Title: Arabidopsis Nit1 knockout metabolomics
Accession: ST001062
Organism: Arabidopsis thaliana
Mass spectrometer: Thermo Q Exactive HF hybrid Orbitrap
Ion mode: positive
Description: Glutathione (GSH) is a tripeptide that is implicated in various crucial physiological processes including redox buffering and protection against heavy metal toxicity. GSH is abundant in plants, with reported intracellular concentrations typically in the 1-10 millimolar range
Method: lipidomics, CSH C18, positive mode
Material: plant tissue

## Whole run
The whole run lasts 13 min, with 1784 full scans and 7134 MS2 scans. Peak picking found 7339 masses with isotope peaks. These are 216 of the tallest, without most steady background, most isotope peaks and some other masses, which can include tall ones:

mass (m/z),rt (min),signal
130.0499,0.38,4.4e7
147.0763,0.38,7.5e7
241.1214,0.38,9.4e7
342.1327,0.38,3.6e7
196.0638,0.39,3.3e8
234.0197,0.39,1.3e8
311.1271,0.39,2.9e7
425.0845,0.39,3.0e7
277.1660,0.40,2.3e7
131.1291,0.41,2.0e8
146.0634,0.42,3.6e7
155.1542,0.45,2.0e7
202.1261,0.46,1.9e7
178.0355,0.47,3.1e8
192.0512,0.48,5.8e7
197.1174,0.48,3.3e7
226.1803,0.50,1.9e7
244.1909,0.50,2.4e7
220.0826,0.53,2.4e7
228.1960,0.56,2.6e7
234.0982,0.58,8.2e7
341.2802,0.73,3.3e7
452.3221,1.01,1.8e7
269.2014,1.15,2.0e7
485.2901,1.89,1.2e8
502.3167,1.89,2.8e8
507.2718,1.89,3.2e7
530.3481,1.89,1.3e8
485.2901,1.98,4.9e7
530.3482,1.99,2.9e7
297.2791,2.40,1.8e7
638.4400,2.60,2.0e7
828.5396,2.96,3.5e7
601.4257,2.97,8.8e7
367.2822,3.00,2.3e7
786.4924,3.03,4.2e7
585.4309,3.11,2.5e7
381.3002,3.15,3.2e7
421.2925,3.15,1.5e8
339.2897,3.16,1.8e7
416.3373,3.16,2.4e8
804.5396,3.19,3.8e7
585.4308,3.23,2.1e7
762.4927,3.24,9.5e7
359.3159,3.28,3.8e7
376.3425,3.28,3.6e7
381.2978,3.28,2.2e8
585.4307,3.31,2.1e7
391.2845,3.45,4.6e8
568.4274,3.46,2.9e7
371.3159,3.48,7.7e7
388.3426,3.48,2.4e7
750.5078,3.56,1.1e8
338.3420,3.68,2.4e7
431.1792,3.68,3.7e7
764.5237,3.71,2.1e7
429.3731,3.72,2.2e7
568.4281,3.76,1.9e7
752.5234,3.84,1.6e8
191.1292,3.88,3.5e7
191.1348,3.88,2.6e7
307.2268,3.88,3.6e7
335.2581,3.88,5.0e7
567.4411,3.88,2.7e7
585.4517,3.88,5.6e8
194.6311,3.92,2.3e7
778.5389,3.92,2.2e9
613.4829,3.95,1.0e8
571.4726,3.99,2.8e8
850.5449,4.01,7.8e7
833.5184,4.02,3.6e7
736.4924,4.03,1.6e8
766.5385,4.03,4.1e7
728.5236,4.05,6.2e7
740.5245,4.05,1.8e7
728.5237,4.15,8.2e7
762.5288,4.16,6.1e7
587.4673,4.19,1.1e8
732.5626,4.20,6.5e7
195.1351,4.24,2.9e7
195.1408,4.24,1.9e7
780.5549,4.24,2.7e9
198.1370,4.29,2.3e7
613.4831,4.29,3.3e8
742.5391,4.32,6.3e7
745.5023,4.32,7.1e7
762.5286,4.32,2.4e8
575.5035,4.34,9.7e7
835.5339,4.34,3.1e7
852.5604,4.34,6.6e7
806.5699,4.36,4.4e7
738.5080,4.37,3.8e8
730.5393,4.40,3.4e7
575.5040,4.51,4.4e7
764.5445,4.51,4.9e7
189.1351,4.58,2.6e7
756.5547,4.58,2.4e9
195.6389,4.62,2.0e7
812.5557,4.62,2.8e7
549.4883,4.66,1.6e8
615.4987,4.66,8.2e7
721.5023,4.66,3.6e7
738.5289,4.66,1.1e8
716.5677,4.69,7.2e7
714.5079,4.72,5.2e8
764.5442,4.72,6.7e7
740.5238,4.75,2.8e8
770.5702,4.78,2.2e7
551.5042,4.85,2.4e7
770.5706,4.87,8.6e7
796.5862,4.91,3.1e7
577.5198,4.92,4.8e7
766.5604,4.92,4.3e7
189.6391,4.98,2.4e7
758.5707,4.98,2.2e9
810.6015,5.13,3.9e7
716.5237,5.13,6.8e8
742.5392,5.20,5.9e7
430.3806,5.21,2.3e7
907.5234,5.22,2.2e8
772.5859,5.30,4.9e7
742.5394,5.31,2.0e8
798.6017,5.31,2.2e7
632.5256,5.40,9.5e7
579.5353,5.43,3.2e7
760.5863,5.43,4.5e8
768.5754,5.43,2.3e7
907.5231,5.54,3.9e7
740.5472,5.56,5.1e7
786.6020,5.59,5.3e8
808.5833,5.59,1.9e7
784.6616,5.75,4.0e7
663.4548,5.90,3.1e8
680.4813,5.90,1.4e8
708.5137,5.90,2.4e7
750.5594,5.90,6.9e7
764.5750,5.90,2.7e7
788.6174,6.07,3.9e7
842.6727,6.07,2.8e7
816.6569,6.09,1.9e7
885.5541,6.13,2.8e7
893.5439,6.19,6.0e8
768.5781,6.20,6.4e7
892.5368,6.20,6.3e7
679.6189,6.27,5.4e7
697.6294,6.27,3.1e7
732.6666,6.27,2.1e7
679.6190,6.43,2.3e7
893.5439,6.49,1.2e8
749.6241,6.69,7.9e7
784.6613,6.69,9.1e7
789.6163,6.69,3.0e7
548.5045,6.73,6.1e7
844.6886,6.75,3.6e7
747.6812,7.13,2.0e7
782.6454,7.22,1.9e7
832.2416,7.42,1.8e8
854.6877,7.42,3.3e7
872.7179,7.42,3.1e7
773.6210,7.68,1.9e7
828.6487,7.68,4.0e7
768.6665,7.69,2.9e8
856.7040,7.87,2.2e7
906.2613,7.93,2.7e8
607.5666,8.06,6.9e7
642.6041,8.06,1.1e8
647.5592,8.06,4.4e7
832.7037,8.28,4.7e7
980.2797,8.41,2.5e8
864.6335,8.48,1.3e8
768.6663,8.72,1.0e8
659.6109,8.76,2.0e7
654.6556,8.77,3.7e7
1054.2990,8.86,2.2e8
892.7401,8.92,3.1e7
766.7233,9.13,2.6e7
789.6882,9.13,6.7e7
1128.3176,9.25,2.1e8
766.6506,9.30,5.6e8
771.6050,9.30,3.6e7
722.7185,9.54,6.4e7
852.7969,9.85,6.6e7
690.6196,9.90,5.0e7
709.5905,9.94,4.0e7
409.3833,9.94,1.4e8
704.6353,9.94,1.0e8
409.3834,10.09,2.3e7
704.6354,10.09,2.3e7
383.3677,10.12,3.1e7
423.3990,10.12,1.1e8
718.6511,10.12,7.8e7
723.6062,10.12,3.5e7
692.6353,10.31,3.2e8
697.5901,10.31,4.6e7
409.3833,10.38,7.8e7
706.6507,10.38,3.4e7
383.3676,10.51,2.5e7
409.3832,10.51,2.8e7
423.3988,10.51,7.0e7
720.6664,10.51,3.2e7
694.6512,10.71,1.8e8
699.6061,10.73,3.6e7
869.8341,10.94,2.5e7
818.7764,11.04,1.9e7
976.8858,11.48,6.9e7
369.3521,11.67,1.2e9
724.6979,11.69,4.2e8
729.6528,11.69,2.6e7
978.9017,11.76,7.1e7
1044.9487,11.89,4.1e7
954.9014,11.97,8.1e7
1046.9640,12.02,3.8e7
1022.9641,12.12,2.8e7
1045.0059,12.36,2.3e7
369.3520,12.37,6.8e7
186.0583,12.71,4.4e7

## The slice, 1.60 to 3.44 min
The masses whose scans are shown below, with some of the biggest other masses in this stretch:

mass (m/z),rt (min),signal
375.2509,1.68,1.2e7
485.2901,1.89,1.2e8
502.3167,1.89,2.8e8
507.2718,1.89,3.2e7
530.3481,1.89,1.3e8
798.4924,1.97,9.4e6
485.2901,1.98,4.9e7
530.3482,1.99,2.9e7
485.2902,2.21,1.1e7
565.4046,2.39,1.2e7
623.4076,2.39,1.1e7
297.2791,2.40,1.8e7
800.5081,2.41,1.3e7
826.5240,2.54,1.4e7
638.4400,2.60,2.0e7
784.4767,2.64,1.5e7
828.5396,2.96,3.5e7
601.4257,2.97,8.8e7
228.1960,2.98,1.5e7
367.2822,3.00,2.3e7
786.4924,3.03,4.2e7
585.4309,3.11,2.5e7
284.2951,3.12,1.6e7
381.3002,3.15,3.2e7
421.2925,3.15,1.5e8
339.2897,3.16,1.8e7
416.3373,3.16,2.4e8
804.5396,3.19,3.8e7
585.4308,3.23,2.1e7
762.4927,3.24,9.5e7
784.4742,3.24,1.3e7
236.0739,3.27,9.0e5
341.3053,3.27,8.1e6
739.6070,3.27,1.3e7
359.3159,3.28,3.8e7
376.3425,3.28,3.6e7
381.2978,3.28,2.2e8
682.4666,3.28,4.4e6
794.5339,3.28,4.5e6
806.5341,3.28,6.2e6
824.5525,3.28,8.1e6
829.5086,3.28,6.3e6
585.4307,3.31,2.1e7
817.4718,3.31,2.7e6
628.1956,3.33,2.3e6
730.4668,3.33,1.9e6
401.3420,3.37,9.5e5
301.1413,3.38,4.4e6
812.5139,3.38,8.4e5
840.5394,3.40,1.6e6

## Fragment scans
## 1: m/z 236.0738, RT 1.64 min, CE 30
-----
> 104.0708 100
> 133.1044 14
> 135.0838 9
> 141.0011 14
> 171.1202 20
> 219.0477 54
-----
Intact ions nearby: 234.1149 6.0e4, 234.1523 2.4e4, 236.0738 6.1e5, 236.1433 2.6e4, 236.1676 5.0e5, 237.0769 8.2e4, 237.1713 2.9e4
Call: Tentative composition C12H14NO2S+. This spectrum alone may not be enough to confirm it. Estimated probability 0.73.
Fragment ions:
- 219.0477: C12H11O2S+ (NH3 lost)
- 141.0011: C6H5O2S+ (C6H9N lost)

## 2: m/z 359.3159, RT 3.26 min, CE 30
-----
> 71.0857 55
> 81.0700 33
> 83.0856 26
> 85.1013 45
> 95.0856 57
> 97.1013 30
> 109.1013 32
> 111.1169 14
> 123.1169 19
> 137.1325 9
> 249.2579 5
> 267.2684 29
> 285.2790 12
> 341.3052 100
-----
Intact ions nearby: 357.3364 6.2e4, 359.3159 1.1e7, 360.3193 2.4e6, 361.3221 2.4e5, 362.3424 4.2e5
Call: C21H42O4, [M+H]+: MG 18:0 or an isomer (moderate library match).
Fragment ions:
- 341.3052: C21H41O3+ (H2O lost)
- 285.2790: C18H37O2+ (C3H6O2 lost)
- 267.2684: C18H35O+ (C3H8O3 lost)
- 249.2579: C18H33+
- 137.1325: C10H17+
- 123.1169: C9H15+
- 111.1169: C8H15+
- 109.1013: C8H13+
- 97.1013: C7H13+
- 95.0856: C7H11+
- 85.1013: C6H13+
- 83.0856: C6H11+
- 81.0700: C6H9+
- 71.0857: C5H11+

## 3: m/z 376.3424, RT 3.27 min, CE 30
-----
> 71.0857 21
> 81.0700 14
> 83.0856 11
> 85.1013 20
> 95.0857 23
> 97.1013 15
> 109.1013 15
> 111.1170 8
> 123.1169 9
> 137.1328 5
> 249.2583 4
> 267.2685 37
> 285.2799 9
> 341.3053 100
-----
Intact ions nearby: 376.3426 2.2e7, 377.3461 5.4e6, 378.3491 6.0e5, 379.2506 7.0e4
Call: Elutes with scan 2, and the two masses fit one molecule, C21H42O4, as [M+H]+ there and [M+NH4]+ here. Lipid MG 18:0 (C21H42O4, [M+NH4]+), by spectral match.
Fragment ions:
- 341.3053: C21H41O3+ (H2O + NH3 lost)
- 285.2799: C18H37O2+ (C3H9NO2 lost)
- 267.2685: C18H35O+
- 249.2583: C18H33+
- 137.1328: C10H17+
- 123.1169: C9H15+
- 111.1170: C8H15+
- 109.1013: C8H13+
- 97.1013: C7H13+
- 95.0857: C7H11+
- 85.1013: C6H13+
- 83.0856: C6H11+
- 81.0700: C6H9+
- 71.0857: C5H11+

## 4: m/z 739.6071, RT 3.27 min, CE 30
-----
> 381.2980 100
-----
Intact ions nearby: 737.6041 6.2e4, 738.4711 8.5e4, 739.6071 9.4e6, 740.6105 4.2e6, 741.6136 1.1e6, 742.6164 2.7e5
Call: Comes out with scan 3, and the two masses fit one molecule, C21H42O4, as [M+NH4]+ there and [2M+Na]+ here. So this ion is probably C42H84NaO8+.
Fragment ions:
- 381.2980: C21H42NaO4+

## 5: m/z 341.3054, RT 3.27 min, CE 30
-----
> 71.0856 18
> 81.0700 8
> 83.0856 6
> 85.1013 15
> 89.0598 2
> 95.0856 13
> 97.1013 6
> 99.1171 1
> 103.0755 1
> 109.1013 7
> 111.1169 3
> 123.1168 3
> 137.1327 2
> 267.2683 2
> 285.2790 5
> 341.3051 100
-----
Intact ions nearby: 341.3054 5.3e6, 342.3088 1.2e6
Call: Elutes with scan 3, and the two masses fit one molecule, C21H42O4, as [M+NH4]+ there and [M+H-H2O]+ here. The ion is then C21H41O3+.
Fragment ions:
- 341.3051: C21H41O3+ precursor
- 285.2790: C18H37O2+ (C3H4O lost)
- 267.2683: C18H35O+ (C3H6O2 lost)
- 137.1327: C10H17+
- 123.1168: C9H15+
- 111.1169: C8H15+
- 109.1013: C8H13+
- 103.0755: C5H11O2+
- 99.1171: C7H15+
- 97.1013: C7H13+
- 95.0856: C7H11+
- 85.1013: C6H13+
- 83.0856: C6H11+
- 81.0700: C6H9+
- 71.0856: C5H11+

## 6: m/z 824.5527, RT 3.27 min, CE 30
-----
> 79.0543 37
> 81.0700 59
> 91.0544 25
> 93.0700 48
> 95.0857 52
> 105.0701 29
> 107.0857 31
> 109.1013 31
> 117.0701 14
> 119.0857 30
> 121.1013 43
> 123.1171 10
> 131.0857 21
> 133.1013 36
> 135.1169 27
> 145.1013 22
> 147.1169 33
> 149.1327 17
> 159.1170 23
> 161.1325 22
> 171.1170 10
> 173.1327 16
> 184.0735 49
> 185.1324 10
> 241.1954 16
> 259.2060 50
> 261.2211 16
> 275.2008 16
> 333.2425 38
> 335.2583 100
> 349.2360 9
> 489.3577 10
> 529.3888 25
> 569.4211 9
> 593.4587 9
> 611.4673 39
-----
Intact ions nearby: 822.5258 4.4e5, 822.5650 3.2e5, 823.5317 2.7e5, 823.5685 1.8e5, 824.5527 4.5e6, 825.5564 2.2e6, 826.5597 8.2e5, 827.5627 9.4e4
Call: By mass alone: 173.1327 C13H17+, 171.1170 C13H15+, 161.1325 C12H17+, 159.1170 C12H15+, 149.1327 C11H17+, 147.1169 C11H15+, 145.1013 C11H13+, 135.1169 C10H15+, 133.1013 C10H13+, 131.0857 C10H11+, 123.1171 C9H15+, 119.0857 C9H11+, 117.0701 C9H9+, 109.1013 C8H13+, 107.0857 C8H11+, 105.0701 C8H9+, 95.0857 C7H11+, 93.0700 C7H9+, 91.0544 C7H7+, 81.0700 C6H9+, 79.0543 C6H7+. Commonly read as 91.0544 (benzyl or tropylium), though other structures fit.

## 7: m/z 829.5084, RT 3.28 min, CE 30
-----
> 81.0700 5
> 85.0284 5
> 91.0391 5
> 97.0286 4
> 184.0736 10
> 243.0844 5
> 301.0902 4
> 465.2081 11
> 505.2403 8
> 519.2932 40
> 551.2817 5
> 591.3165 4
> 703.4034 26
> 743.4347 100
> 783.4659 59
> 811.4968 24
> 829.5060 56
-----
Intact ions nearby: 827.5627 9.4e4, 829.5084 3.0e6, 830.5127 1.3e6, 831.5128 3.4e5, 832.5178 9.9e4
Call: Mass differences fit H2O to 811.4968, C2H6O to 783.4659.

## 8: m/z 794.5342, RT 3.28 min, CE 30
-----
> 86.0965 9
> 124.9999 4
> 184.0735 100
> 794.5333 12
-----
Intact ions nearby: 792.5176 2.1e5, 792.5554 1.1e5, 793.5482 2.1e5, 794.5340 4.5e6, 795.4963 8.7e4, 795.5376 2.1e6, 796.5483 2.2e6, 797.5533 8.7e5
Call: Likely the lipid PC 36:6;O (C44H76NO9P, [M+H]+). Estimated probability 0.87.
Fragment ions:
- 794.5333: C44H77NO9P+ precursor
- 184.0735: C5H15NO4P+
- 124.9999: C2H6O4P+
- 86.0965: C5H12N+

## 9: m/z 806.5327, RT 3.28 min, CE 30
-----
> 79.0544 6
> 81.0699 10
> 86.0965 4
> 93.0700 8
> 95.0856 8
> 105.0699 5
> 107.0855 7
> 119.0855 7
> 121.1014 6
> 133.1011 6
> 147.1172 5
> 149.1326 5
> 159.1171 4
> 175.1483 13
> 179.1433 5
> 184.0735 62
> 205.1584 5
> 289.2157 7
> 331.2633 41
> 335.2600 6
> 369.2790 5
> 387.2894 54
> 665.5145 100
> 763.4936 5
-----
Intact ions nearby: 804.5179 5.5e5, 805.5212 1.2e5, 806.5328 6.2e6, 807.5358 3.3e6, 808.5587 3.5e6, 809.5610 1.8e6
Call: Tentative composition C45H77NO9P+. Estimated probability 0.86.
Fragment ions:
- 763.4936: C43H72O9P+ (C2H5N lost)
- 665.5145: C43H69O5+ (C2H8NO4P lost)
- 387.2894: C25H39O3+
- 369.2790: C25H37O2+
- 331.2633: C22H35O2+
- 289.2157: C19H29O2+
- 205.1584: C14H21O+
- 184.0735: C5H15NO4P+
- 179.1433: C12H19O+
- 175.1483: C13H19+
- 159.1171: C12H15+
- 149.1326: C11H17+
- 147.1172: C11H15+
- 133.1011: C10H13+
- 119.0855: C9H11+
- 107.0855: C8H11+
- 105.0699: C8H9+
- 95.0856: C7H11+
- 93.0700: C7H9+
- 86.0965: C5H12N+
- 81.0699: C6H9+
- 79.0544: C6H7+

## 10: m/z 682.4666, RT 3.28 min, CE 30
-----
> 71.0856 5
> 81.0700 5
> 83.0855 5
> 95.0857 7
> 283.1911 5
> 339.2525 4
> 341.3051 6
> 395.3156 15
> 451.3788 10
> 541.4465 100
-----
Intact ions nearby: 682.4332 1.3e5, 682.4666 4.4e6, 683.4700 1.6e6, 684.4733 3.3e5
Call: Mass differences fit C2H8NO4P to 541.4465. Formula candidates: C34H69NO10P+ 0.73. Assuming C34H69NO10P+: fragments: 541.4465 C32H61O6+, 451.3788 C28H51O4+, 395.3156 C24H43O4+, 341.3051 C21H41O3+, 339.2525 C20H35O4+, 283.1911 C16H27O4+, 95.0857 C7H11+, 83.0855 C6H11+, 81.0700 C6H9+, 71.0856 C5H11+.

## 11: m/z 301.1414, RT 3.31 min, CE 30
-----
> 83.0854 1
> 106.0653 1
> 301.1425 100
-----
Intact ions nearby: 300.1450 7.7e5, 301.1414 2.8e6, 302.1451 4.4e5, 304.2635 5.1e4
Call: Ion formula C16H22NaO4+; adduct and structure open. This ion alone may not settle the call.

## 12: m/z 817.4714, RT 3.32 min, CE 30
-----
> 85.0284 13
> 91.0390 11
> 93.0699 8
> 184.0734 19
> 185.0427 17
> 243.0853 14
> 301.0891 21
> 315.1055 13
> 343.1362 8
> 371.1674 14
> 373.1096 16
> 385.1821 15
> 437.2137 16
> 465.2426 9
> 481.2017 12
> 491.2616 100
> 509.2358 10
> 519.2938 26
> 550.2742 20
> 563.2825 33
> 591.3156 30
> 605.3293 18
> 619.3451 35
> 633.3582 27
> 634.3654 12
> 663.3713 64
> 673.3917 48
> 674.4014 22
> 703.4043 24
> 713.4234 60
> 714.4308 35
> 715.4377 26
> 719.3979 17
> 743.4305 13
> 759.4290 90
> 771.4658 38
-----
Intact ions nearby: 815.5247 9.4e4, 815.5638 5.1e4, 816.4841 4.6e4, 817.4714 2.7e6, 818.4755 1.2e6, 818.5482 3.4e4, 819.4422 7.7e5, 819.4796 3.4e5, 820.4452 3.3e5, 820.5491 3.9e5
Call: Mass differences fit CH2O2 to 771.4658. By mass alone: 93.0699 C7H9+, 91.0390 C3H7O3+, 85.0284 C4H5O2+.

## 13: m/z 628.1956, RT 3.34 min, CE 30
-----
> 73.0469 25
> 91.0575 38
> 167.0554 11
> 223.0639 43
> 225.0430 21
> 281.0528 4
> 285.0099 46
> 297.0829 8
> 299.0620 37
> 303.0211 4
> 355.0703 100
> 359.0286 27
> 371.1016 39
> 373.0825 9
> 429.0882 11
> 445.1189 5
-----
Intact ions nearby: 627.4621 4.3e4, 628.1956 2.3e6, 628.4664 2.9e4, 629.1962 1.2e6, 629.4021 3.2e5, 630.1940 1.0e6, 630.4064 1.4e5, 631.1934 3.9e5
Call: Likely siloxane background ion. Estimated probability 0.95.

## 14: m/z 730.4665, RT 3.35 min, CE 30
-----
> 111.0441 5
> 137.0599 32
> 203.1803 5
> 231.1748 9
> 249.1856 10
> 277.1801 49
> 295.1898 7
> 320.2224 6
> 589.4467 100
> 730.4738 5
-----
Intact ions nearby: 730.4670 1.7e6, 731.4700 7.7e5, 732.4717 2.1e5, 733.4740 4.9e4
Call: Tentative composition C38H69NO10P+. Estimated probability 0.84.
Fragment ions:
- 730.4738: C38H69NO10P+ precursor
- 589.4467: C36H61O6+ (C2H8NO4P lost)
- 320.2224: C19H30NO3+
- 295.1898: C17H27O4+
- 277.1801: C17H25O3+
- 249.1856: C16H25O2+
- 231.1748: C16H23O+
- 203.1803: C15H23+
- 137.0599: C8H9O2+
- 111.0441: C6H7O2+

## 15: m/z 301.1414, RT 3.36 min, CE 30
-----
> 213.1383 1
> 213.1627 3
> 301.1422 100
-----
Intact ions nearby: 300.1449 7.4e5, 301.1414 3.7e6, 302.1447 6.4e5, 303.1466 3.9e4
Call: Ion formula C16H22NaO4+; adduct and structure open. This ion alone may not settle the call.

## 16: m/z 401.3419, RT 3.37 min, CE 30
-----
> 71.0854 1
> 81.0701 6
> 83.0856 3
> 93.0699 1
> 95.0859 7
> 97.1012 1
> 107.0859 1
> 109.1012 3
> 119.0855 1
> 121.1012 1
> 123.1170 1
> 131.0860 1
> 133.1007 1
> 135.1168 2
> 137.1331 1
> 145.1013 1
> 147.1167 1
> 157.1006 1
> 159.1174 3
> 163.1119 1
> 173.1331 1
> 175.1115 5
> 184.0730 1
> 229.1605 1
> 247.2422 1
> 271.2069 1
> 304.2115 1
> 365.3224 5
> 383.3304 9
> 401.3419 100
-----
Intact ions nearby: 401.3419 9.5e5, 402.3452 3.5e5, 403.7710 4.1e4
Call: [M+H]+ of C27H44O2; probably 7-Oxocholesterol, CC(C)CCCC(C)C1CCC2C3C(=O)C=C4CC(O)CCC4(C)C3CCC12C or a near isomer. Estimated probability 0.76.
Structure candidates for C27H44O2 [M+H]+, most likely first:
- 7-Oxocholesterol, CC(C)CCCC(C)C1CCC2C3C(=O)C=C4CC(O)CCC4(C)C3CCC12C: 0.45
- CC(C)CCCC(C)C1CCC2C3C(=O)C4OC45CCCCC5(C)C3CCC12C: 0.06
- 7-Dehydrocholesterol 5,6-oxide, CC(C)CCCC(C)C1CCC2C3=CC4OC45CC(O)CCC5(C)C3CCC21C: 0.04
- other: 0.45
Fragment ions:
- 401.3419: C27H45O2+ precursor
- 383.3304: C27H43O+ (H2O lost)
- 247.2422: C18H31+ (C9H14O2 lost)
- 175.1115: C12H15O+
- 173.1331: C13H17+
- 163.1119: C11H15O+
- 159.1174: C12H15+
- 157.1006: C12H13+
- 147.1167: C11H15+
- 145.1013: C11H13+
- 137.1331: C10H17+
- 135.1168: C10H15+
- 133.1007: C10H13+
- 131.0860: C10H11+
- 123.1170: C9H15+
- 119.0855: C9H11+
- 109.1012: C8H13+
- 107.0859: C8H11+
- 97.1012: C7H13+
- 95.0859: C7H11+
- 93.0699: C7H9+
- 83.0856: C6H11+
- 81.0701: C6H9+
- 71.0854: C5H11+

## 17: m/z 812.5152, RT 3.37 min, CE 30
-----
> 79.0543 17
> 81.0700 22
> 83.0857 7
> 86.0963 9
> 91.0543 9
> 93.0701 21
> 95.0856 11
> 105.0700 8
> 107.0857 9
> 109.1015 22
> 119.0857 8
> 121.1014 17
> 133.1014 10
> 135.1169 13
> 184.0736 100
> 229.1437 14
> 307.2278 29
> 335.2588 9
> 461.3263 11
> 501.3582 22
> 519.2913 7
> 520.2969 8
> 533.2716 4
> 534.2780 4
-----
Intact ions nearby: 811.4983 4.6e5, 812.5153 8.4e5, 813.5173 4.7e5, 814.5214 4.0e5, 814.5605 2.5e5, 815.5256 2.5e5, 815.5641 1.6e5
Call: By mass alone: 135.1169 C10H15+, 133.1014 C10H13+, 119.0857 C9H11+, 109.1015 C8H13+, 107.0857 C8H11+, 105.0700 C8H9+, 95.0856 C7H11+, 93.0701 C7H9+, 91.0543 C7H7+, 86.0963 C5H12N+, 83.0857 C6H11+, 81.0700 C6H9+, 79.0543 C6H7+.

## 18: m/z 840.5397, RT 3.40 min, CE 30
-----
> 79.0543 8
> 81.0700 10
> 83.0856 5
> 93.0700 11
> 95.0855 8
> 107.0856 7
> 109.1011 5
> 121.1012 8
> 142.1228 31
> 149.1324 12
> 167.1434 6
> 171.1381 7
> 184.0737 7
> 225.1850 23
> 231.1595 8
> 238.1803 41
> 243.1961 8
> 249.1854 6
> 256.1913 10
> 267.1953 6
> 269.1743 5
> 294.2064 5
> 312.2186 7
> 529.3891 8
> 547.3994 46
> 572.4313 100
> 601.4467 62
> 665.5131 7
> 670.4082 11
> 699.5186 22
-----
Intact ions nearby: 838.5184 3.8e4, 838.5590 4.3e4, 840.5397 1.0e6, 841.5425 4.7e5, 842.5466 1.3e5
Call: By mass alone: 171.1381 C10H19O2+, 167.1434 C11H19O+, 149.1324 C11H17+, 142.1228 C8H16NO+, 107.0856 C8H11+, 95.0855 C7H11+, 93.0700 C7H9+, 83.0856 C6H11+, 81.0700 C6H9+, 79.0543 C6H7+.

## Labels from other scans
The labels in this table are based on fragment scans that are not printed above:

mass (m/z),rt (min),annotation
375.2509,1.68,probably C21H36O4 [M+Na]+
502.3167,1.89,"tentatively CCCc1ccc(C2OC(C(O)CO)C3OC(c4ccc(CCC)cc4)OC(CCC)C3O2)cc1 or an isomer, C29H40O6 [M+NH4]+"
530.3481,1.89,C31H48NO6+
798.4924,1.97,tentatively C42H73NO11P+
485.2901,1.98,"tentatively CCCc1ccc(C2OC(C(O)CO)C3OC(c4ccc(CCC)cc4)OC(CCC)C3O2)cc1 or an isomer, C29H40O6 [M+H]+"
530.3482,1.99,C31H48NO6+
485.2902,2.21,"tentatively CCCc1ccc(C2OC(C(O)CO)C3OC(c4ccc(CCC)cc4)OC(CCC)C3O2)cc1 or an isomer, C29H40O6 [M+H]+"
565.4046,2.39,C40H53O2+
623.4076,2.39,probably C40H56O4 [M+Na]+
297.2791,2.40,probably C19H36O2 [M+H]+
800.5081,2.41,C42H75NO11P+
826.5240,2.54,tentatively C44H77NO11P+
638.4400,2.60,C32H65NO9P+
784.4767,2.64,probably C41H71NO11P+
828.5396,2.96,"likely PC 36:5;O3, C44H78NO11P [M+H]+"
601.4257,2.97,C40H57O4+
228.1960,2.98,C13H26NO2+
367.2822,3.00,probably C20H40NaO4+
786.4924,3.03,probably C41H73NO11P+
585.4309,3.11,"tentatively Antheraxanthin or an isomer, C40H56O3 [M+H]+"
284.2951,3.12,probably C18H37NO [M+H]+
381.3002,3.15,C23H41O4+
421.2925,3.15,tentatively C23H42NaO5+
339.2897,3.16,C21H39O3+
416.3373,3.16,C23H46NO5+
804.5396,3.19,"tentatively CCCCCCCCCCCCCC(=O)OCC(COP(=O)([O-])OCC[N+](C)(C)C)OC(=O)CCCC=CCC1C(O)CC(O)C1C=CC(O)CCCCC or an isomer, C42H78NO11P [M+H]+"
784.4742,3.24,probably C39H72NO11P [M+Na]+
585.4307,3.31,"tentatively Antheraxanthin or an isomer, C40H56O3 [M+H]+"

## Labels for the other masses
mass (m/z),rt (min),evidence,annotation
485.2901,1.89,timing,probably [M+H]+ of the molecule that gives 502.3167 (C29H40O6)
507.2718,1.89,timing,probably [M+Na]+ of the molecule that gives 502.3167 (C29H40O6)
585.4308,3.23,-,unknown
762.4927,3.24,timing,probably [M+H]+ of the molecule that gives 784.4742 (C39H72NO11P)
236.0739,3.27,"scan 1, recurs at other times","tentatively C12H14NO2S+ (perhaps background, or a peak's tail)"
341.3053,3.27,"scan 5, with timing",probably [M+H-H2O]+ of the molecule that gives 376.3425 (putatively MG 18:0)
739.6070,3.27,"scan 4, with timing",probably [2M+Na]+ of the molecule that gives 376.3425 (putatively MG 18:0)
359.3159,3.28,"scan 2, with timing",probably [M+H]+ of the molecule that gives 376.3425 (putatively MG 18:0)
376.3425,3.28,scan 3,"putatively MG 18:0, C21H42O4 [M+NH4]+"
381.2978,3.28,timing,probably [M+Na]+ of the molecule that gives 376.3425 (putatively MG 18:0)
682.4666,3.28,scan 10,unknown
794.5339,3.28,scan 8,"likely PC 36:6;O, C44H76NO9P [M+H]+"
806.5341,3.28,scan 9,tentatively C45H77NO9P+
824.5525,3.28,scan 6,unknown
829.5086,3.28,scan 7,unknown
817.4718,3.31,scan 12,unknown
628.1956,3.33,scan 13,probably a siloxane background ion
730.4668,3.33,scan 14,tentatively C38H69NO10P+
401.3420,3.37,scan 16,"likely 7-Oxocholesterol or an isomer, C27H44O2 [M+H]+"
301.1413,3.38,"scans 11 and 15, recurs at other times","probably C16H22NaO4+ (perhaps background, or a peak's tail)"
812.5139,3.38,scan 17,unknown
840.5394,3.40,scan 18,unknown

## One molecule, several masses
- At 1.89 min, 3 masses probably come from one molecule, tentatively CCCc1ccc(C2OC(C(O)CO)C3OC(c4ccc(CCC)cc4)OC(CCC)C3O2)cc1 or an isomer (C29H40O6): 502.3167 [M+NH4]+, 485.2901 [M+H]+ and 507.2718 [M+Na]+.
- At 3.24 min, 2 masses probably come from one molecule, C39H72NO11P: 784.4742 [M+Na]+ and 762.4927 [M+H]+.
- At 3.28 min, 5 masses probably come from one molecule, putatively MG 18:0 (C21H42O4): 376.3425 [M+NH4]+, 359.3159 [M+H]+, 381.2978 [M+Na]+, 341.3053 [M+H-H2O]+ and 739.6070 [2M+Na]+.